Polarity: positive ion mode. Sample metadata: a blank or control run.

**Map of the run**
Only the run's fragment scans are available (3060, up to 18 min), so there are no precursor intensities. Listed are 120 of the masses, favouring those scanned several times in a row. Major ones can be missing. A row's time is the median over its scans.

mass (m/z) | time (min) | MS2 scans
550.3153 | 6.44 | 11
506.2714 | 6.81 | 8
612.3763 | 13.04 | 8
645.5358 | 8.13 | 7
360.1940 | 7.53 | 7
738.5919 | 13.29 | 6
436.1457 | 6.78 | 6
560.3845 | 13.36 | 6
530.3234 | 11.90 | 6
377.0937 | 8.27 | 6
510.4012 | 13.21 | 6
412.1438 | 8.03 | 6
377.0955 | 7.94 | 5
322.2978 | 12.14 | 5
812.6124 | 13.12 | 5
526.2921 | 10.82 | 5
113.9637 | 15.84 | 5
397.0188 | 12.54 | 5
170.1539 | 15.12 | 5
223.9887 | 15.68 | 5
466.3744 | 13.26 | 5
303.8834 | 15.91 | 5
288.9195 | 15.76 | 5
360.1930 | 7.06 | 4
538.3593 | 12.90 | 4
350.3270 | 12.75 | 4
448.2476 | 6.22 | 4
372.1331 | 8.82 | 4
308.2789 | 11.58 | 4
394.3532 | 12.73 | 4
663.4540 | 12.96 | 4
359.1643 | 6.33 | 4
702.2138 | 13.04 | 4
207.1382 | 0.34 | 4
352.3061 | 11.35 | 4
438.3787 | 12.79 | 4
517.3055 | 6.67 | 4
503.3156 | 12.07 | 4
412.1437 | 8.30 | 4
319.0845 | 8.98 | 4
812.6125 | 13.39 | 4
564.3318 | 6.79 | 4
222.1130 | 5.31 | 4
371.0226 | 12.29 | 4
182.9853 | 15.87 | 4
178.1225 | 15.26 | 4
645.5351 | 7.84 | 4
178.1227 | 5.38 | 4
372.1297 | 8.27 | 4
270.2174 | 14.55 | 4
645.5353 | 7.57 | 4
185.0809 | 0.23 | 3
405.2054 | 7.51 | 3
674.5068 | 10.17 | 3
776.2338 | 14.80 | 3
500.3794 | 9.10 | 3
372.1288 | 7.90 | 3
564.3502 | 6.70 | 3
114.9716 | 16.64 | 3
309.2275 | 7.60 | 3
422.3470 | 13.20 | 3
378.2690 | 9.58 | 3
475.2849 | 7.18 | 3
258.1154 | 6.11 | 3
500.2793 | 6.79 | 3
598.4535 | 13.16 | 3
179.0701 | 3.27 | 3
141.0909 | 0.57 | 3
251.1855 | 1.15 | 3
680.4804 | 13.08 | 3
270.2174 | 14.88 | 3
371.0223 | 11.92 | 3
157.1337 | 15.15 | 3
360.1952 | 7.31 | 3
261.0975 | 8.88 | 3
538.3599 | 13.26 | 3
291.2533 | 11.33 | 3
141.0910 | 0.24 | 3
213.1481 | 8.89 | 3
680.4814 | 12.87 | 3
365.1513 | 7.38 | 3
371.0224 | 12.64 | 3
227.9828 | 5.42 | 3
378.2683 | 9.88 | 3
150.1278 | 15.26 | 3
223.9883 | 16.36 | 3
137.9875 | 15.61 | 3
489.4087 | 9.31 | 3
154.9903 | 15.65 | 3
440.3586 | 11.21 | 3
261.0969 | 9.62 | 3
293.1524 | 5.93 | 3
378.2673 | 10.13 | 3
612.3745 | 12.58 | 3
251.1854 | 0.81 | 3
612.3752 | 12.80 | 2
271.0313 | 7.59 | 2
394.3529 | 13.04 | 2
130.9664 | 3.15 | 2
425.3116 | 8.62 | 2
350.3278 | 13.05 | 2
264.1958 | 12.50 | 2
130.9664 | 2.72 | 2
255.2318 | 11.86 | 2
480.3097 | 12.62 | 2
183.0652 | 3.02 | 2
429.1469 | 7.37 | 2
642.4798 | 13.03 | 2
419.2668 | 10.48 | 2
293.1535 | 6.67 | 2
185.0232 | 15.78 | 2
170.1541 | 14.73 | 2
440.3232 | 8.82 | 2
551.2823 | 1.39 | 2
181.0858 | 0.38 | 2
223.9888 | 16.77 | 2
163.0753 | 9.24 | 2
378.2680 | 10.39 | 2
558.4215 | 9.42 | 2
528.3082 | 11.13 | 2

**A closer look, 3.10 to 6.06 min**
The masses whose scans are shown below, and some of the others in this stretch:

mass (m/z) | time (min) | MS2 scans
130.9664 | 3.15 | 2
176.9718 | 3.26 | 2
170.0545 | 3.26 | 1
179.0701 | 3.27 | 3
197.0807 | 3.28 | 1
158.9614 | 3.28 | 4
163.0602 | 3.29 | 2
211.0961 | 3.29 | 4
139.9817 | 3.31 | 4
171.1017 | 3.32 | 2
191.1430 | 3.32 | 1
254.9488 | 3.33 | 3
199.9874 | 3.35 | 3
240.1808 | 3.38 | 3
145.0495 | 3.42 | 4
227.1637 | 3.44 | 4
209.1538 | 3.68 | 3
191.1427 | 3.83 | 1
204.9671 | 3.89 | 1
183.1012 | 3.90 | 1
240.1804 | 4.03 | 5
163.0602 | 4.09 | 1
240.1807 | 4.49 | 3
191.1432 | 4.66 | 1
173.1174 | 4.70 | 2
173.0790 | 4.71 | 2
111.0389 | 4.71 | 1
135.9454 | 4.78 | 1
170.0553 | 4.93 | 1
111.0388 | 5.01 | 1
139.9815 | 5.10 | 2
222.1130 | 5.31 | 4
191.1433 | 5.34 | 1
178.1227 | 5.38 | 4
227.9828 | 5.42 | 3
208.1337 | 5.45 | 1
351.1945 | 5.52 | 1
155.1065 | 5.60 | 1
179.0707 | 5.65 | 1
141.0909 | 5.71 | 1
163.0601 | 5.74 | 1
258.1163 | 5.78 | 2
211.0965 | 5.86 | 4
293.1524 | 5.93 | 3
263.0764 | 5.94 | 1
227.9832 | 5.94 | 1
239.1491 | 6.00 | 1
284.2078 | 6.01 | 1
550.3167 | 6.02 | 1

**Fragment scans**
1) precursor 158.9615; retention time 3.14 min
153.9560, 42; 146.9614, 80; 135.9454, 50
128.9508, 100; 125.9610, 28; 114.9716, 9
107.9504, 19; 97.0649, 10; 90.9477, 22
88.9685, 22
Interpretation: Reads as salt cluster ion.

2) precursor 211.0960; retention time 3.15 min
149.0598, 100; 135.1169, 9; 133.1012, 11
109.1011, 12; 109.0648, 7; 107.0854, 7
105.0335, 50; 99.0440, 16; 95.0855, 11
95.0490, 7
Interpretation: [M+H]+ of C11H14O4; a weak lead is 2-(2-Hydroxyethoxy)ethyl benzoate, O=C(OCCOCCO)c1ccccc1 or something close to it. Likely class: Benzene and substituted derivatives.
Structure candidates for C11H14O4 [M+H]+, most likely first:
  2-(2-Hydroxyethoxy)ethyl benzoate, O=C(OCCOCCO)c1ccccc1, p=0.47
  not listed, p=0.53
Assigned peaks:
  95.0490 C6H7O+
  95.0855 C7H11+
  99.0440 C5H7O2+
  105.0335 C7H5O+
  107.0854 C8H11+
  109.0648 C7H9O+
  109.1011 C8H13+
  133.1012 C10H13+ loss of CH2O4
  149.0598 C9H9O2+ loss of C2H6O2

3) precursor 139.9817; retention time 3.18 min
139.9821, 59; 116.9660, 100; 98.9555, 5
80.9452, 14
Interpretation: Reads as inorganic or metal-containing ion.

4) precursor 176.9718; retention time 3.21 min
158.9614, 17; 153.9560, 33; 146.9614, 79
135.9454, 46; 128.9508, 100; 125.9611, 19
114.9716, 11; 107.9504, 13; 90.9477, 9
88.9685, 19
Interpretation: Reads as inorganic or metal-containing ion.

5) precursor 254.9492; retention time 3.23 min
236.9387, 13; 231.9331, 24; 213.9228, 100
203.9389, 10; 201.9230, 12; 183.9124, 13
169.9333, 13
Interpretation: Reads as inorganic or metal-containing ion.

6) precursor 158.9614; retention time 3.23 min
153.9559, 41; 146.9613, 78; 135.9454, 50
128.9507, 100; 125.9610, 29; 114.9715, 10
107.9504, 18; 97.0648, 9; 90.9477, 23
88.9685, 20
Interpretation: Reads as salt cluster ion.

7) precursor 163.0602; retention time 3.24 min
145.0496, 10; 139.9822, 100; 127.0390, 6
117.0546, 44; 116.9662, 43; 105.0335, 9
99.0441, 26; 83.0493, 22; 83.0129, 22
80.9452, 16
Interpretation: The ion is C6H11O5+. Much of the strong signal is not assigned to this ion.

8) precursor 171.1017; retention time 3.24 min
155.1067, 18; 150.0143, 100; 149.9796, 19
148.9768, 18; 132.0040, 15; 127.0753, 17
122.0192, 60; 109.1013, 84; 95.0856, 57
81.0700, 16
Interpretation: Tentative composition C9H15O3+. Much of the strong signal is not assigned to this ion.

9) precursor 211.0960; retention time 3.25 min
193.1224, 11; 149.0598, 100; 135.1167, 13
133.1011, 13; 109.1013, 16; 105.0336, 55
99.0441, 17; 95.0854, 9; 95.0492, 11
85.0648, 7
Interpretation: [M+H]+ of C11H14O4; a weak lead is 2-(2-Hydroxyethoxy)ethyl benzoate, O=C(OCCOCCO)c1ccccc1 or something close to it. Likely class: Benzene and substituted derivatives.
Structure candidates for C11H14O4 [M+H]+, most likely first:
  2-(2-Hydroxyethoxy)ethyl benzoate, O=C(OCCOCCO)c1ccccc1, p=0.46
  not listed, p=0.54
Assigned peaks:
  85.0648 C5H9O+
  95.0492 C6H7O+
  95.0854 C7H11+
  99.0441 C5H7O2+
  105.0336 C7H5O+
  109.1013 C8H13+
  133.1011 C10H13+ loss of CH2O4
  149.0598 C9H9O2+ loss of C2H6O2

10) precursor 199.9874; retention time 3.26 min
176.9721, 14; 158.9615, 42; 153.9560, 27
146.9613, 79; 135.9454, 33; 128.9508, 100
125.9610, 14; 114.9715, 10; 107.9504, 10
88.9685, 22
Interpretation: Reads as inorganic or metal-containing ion.

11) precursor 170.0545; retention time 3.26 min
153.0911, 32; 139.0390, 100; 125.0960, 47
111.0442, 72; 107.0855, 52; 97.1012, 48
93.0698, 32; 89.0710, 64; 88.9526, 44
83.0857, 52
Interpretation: By mass alone: 89.0710 C3H9N2O+. No confident formula. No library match.

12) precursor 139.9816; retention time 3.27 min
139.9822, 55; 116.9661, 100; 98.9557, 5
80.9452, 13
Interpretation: Reads as inorganic or metal-containing ion.

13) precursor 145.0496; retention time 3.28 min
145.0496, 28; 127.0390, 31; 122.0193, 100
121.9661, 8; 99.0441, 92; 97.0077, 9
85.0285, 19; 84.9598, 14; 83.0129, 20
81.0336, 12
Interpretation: The ion is C6H9O4+.
Assigned peaks:
  81.0336 C5H5O+ loss of CH2O2 + H2O
  83.0129 C4H3O2+ loss of C2H6O2
  85.0285 C4H5O2+ loss of C2H4O2
  99.0441 C5H7O2+ loss of CH2O2
  127.0390 C6H7O3+ loss of H2O
  145.0496 C6H9O4+ precursor

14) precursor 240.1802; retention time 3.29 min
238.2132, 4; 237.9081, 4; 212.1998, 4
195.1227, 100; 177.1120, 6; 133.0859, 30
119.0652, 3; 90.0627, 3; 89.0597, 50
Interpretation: [M+NH4]+ of C10H22O5, probably 3,6,9,12-Tetraoxatetradecan-1-ol, CCOCCOCCOCCOCCO. Likely class: Organooxygen compounds.
Structure candidates for C10H22O5 [M+NH4]+, most likely first:
  3,6,9,12-Tetraoxatetradecan-1-ol, CCOCCOCCOCCOCCO, p=0.72
  not listed, p=0.28
Assigned peaks:
  89.0597 C4H9O2+
  177.1120 C8H17O4+
  195.1227 C8H19O5+ loss of C2H7N

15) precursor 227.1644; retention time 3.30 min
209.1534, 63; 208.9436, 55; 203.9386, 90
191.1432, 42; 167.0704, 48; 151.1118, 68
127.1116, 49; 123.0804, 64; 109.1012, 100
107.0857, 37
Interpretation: Ion C13H23O3+, likely [M+H]+ of C13H22O3; structure open.
Assigned peaks:
  107.0857 C8H11+
  109.1012 C8H13+
  123.0804 C8H11O+
  127.1116 C8H15O+
  151.1118 C10H15O+ loss of C3H8O2
  191.1432 C13H19O+ loss of 2 H2O
  209.1534 C13H21O2+ loss of H2O

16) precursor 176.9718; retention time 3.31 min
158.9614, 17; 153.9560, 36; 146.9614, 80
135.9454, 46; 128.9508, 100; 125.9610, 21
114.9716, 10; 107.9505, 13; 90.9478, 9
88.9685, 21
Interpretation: Reads as inorganic or metal-containing ion.

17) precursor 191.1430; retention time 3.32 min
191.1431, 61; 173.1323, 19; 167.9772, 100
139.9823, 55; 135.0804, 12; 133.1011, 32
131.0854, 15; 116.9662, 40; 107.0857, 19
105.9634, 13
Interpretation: The ion is C13H19O+. Much of the strong signal is not assigned to this ion.

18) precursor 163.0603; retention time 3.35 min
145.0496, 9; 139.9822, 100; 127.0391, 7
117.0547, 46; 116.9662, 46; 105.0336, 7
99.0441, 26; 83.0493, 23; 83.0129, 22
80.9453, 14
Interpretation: The ion is C6H11O5+. Much of the strong signal is not assigned to this ion.

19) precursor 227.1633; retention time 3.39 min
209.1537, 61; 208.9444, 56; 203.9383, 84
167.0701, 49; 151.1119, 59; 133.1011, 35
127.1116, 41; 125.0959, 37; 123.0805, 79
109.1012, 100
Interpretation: Ion C13H23O3+, likely [M+H]+ of C13H22O3; structure open.
Assigned peaks:
  109.1012 C8H13+
  123.0805 C8H11O+
  125.0959 C8H13O+
  127.1116 C8H15O+
  133.1011 C10H13+
  151.1119 C10H15O+ loss of C3H8O2
  209.1537 C13H21O2+ loss of H2O

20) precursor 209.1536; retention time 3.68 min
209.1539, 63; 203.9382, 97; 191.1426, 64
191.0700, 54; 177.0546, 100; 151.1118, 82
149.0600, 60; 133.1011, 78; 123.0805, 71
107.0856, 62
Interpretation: The ion is C13H21O2+.
Assigned peaks:
  107.0856 C8H11+
  123.0805 C8H11O+ loss of C5H10O
  133.1011 C10H13+ loss of C3H8O2
  151.1118 C10H15O+ loss of C3H6O
  191.1426 C13H19O+ loss of H2O
  209.1539 C13H21O2+ precursor

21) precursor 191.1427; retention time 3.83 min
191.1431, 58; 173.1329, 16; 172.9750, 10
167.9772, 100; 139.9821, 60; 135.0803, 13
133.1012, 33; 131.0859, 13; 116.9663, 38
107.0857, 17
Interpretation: The ion is C13H19O+. Much of the strong signal is not assigned to this ion.

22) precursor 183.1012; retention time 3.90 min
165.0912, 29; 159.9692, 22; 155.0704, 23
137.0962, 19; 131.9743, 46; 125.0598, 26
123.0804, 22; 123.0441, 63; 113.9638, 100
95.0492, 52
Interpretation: Ion C10H15O3+, likely [M+H]+ of C10H14O3; structure open.
Assigned peaks:
  95.0492 C6H7O+ loss of C4H8O2
  123.0441 C7H7O2+ loss of C3H8O
  123.0804 C8H11O+ loss of C2H4O2
  125.0598 C7H9O2+ loss of C3H6O
  137.0962 C9H13O+ loss of CH2O2
  155.0704 C8H11O3+ loss of C2H4
  165.0912 C10H13O2+ loss of H2O

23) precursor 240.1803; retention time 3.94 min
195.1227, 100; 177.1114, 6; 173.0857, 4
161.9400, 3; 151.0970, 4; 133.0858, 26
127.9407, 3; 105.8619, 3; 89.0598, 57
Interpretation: [M+NH4]+ of C10H22O5, probably 3,6,9,12-Tetraoxatetradecan-1-ol, CCOCCOCCOCCOCCO. Likely class: Organooxygen compounds.
Structure candidates for C10H22O5 [M+NH4]+, most likely first:
  3,6,9,12-Tetraoxatetradecan-1-ol, CCOCCOCCOCCOCCO, p=0.72
  not listed, p=0.28
Assigned peaks:
  89.0598 C4H9O2+
  151.0970 C6H15O4+ (*OCCOCCOCCO)
  177.1114 C8H17O4+
  195.1227 C8H19O5+ loss of C2H7N

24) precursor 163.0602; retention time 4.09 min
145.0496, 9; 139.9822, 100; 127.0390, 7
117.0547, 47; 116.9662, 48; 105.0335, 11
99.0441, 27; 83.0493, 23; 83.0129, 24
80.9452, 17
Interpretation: The ion is C6H11O5+. Much of the strong signal is not assigned to this ion.

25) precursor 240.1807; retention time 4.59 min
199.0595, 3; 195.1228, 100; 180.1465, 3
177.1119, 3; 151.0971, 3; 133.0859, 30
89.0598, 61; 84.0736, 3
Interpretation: [M+NH4]+ of C10H22O5, probably 3,6,9,12-Tetraoxatetradecan-1-ol, CCOCCOCCOCCOCCO. Likely class: Organooxygen compounds.
Structure candidates for C10H22O5 [M+NH4]+, most likely first:
  3,6,9,12-Tetraoxatetradecan-1-ol, CCOCCOCCOCCOCCO, p=0.72
  not listed, p=0.28
Assigned peaks:
  89.0598 C4H9O2+
  195.1228 C8H19O5+ loss of C2H7N

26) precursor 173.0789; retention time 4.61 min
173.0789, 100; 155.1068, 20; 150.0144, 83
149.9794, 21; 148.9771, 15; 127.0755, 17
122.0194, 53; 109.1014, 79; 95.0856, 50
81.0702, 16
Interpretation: No confident formula. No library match.

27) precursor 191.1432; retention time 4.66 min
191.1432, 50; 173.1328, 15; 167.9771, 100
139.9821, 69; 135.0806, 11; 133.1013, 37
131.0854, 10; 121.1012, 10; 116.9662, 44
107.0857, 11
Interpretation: The ion is C13H19O+. Much of the strong signal is not assigned to this ion.

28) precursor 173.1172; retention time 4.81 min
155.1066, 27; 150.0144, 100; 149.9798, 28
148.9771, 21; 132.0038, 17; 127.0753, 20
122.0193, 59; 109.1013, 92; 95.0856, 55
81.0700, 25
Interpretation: Ion C9H17O3+, likely [M+H]+ of C9H16O3; structure open.

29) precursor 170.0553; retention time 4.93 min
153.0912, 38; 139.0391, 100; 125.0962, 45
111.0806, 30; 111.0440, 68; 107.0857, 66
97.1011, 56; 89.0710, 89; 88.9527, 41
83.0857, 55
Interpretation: By mass alone: 89.0710 C3H9N2O+. No confident formula. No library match.

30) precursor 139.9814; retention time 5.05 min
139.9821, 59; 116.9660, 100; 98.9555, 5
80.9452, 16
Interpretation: Reads as inorganic or metal-containing ion.

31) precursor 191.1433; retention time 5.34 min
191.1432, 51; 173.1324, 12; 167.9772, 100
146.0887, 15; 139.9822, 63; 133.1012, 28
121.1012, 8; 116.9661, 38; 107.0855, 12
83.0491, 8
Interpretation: The ion is C13H19O+. Much of the strong signal is not assigned to this ion.

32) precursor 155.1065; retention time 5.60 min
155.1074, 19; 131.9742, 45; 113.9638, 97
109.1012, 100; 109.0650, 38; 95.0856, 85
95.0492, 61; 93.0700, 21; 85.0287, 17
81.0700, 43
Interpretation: Ion C9H15O2+, likely [M+H]+ of C9H14O2; structure open.
Structure candidates for C9H14O2 [M+H]+, most likely first:
  4-Oxo-2-nonenal, CCCCCC(=O)C=CC=O, p=0.06
  5-pentyl-3H-furan-2-one, CCCCCC1=CCC(=O)O1, p=0.06
  2-propan-2-ylcyclohexane-1,4-dione, CC(C)C1CC(=O)CCC1=O, p=0.03
  not listed, p=0.85
Assigned peaks:
  81.0700 C6H9+ loss of C3H6O2
  85.0287 C4H5O2+ loss of C5H10
  93.0700 C7H9+ loss of C2H6O2
  95.0492 C6H7O+ loss of C3H8O
  95.0856 C7H11+ loss of C2H4O2
  109.0650 C7H9O+ loss of C2H6O
  109.1012 C8H13+ loss of CH2O2
  155.1074 C9H15O2+ precursor

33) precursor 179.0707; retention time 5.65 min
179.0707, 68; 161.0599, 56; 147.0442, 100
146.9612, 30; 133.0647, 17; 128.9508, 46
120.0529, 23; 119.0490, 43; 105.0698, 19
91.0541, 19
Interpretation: Ion C10H11O3+, likely [M+H]+ of C10H10O3; structure open. Likely class: Phenols.
Assigned peaks:
  91.0541 C7H7+ loss of C3H4O3
  105.0698 C8H9+ loss of C2H2O3
  119.0490 C8H7O+ loss of C2H4O2
  133.0647 C9H9O+ loss of CH2O2
  147.0442 C9H7O2+ loss of CH4O
  161.0599 C10H9O2+ loss of H2O
  179.0707 C10H11O3+ precursor

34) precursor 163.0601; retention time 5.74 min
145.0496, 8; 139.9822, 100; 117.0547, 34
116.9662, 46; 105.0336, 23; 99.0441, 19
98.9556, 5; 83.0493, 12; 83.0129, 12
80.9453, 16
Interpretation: The ion is C6H11O5+. Much of the strong signal is not assigned to this ion.

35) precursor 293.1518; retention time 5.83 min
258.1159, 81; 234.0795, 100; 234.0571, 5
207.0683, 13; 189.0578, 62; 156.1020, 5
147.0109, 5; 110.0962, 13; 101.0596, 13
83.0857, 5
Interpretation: Tentative composition C12H25N2O4S+.
Assigned peaks:
  83.0857 C6H11+
  101.0596 C5H9O2+
  110.0962 C7H12N+
  147.0109 C5H7O3S+
  156.1020 C8H14NO2+
  189.0578 C8H13O3S+
  207.0683 C8H15O4S+ loss of C4H10N2
  234.0795 C9H16NO4S+ loss of C3H9N
  258.1159 C12H20NO3S+ loss of H2O + NH3

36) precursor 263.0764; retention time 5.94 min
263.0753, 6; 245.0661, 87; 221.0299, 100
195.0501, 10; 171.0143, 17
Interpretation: Neutral losses: H2O to 245.0661, C3H6 to 221.0299. Candidate ion formulas, none certain: C10H15O8+ 0.81; C11H11N4O4+ 0.18. If right, neutral C10H14O8, [M+H]+. Under C10H15O8+: peaks explained: 245.0661 C10H13O7+, 221.0299 C7H9O8+, 195.0501 C6H11O7+. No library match.

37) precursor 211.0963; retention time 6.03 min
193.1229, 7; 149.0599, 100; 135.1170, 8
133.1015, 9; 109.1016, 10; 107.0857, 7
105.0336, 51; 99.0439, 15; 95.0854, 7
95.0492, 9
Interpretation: [M+H]+ of C11H14O4; a weak lead is 2-(2-Hydroxyethoxy)ethyl benzoate, O=C(OCCOCCO)c1ccccc1 or something close to it. Likely class: Benzene and substituted derivatives.
Structure candidates for C11H14O4 [M+H]+, most likely first:
  2-(2-Hydroxyethoxy)ethyl benzoate, O=C(OCCOCCO)c1ccccc1, p=0.47
  not listed, p=0.53
Assigned peaks:
  95.0492 C6H7O+
  95.0854 C7H11+
  99.0439 C5H7O2+
  105.0336 C7H5O+
  107.0857 C8H11+
  109.1016 C8H13+
  133.1015 C10H13+ loss of CH2O4
  149.0599 C9H9O2+ loss of C2H6O2

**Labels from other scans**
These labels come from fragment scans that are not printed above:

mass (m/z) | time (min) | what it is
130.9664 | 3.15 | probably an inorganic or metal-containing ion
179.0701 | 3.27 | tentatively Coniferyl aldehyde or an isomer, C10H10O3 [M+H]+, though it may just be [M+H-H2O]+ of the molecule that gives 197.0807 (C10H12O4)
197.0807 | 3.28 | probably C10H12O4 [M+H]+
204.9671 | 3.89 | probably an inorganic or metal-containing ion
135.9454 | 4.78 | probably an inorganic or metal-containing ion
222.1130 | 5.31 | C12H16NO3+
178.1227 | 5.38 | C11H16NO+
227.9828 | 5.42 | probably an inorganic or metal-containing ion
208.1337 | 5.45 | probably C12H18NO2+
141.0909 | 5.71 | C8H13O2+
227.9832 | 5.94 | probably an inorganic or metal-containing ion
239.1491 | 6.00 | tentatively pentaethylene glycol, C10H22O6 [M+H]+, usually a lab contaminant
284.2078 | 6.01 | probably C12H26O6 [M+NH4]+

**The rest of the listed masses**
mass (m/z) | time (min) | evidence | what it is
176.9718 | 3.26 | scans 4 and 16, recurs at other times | probably an inorganic or metal-containing ion (perhaps background, or a peak's tail)
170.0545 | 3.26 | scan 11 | unknown
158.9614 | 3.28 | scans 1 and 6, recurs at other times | probably a salt cluster ion (perhaps background, or a peak's tail)
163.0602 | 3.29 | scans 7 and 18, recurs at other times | probably C6H11O5+ (the spectrum may be mixed) (perhaps background, or a peak's tail)
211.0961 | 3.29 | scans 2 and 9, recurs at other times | tentatively 2-(2-Hydroxyethoxy)ethyl benzoate or an isomer, C11H14O4 [M+H]+, usually a lab contaminant (perhaps background, or a peak's tail)
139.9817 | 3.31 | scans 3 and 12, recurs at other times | probably an inorganic or metal-containing ion (perhaps background, or a peak's tail)
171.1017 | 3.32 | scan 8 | tentatively C9H15O3+ (the spectrum may be mixed)
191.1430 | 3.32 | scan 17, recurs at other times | probably C13H19O+ (the spectrum may be mixed) (perhaps background, or a peak's tail)
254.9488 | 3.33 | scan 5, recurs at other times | probably an inorganic or metal-containing ion (perhaps background, or a peak's tail)
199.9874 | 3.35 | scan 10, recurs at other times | probably an inorganic or metal-containing ion (perhaps background, or a peak's tail)
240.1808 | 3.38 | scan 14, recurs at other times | likely 3,6,9,12-Tetraoxatetradecan-1-ol, C10H22O5 [M+NH4]+, usually a lab contaminant (perhaps background, or a peak's tail)
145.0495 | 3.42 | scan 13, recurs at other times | C6H9O4+ (perhaps background, or a peak's tail)
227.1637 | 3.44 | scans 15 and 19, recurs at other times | probably C13H22O3 [M+H]+ (perhaps background, or a peak's tail)
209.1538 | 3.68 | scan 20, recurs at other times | C13H21O2+ (perhaps background, or a peak's tail)
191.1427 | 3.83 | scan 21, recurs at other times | probably C13H19O+ (the spectrum may be mixed) (perhaps background, or a peak's tail)
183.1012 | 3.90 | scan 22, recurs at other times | probably C10H14O3 [M+H]+ (perhaps background, or a peak's tail)
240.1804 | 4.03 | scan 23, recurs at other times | likely 3,6,9,12-Tetraoxatetradecan-1-ol, C10H22O5 [M+NH4]+, usually a lab contaminant (perhaps background, or a peak's tail)
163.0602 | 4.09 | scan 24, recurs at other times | probably C6H11O5+ (the spectrum may be mixed) (perhaps background, or a peak's tail)
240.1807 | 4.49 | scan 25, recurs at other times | likely 3,6,9,12-Tetraoxatetradecan-1-ol, C10H22O5 [M+NH4]+, usually a lab contaminant (perhaps background, or a peak's tail)
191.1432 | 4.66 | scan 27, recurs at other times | probably C13H19O+ (the spectrum may be mixed) (perhaps background, or a peak's tail)
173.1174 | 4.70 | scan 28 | probably C9H16O3 [M+H]+
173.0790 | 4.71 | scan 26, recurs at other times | unknown (perhaps background, or a peak's tail)
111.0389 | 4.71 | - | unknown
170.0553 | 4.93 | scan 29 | unknown
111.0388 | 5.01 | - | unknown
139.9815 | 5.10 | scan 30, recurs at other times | probably an inorganic or metal-containing ion (perhaps background, or a peak's tail)
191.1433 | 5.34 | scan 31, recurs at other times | probably C13H19O+ (the spectrum may be mixed) (perhaps background, or a peak's tail)
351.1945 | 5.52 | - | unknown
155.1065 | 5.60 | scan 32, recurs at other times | probably C9H14O2 [M+H]+ (perhaps background, or a peak's tail)
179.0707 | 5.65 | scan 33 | probably C10H10O3 [M+H]+
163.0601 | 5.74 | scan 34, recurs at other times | probably C6H11O5+ (the spectrum may be mixed) (perhaps background, or a peak's tail)
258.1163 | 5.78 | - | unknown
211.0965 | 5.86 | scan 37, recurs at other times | tentatively 2-(2-Hydroxyethoxy)ethyl benzoate or an isomer, C11H14O4 [M+H]+, usually a lab contaminant (perhaps background, or a peak's tail)
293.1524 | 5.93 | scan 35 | tentatively C12H25N2O4S+
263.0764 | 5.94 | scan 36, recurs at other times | unknown (perhaps background, or a peak's tail)
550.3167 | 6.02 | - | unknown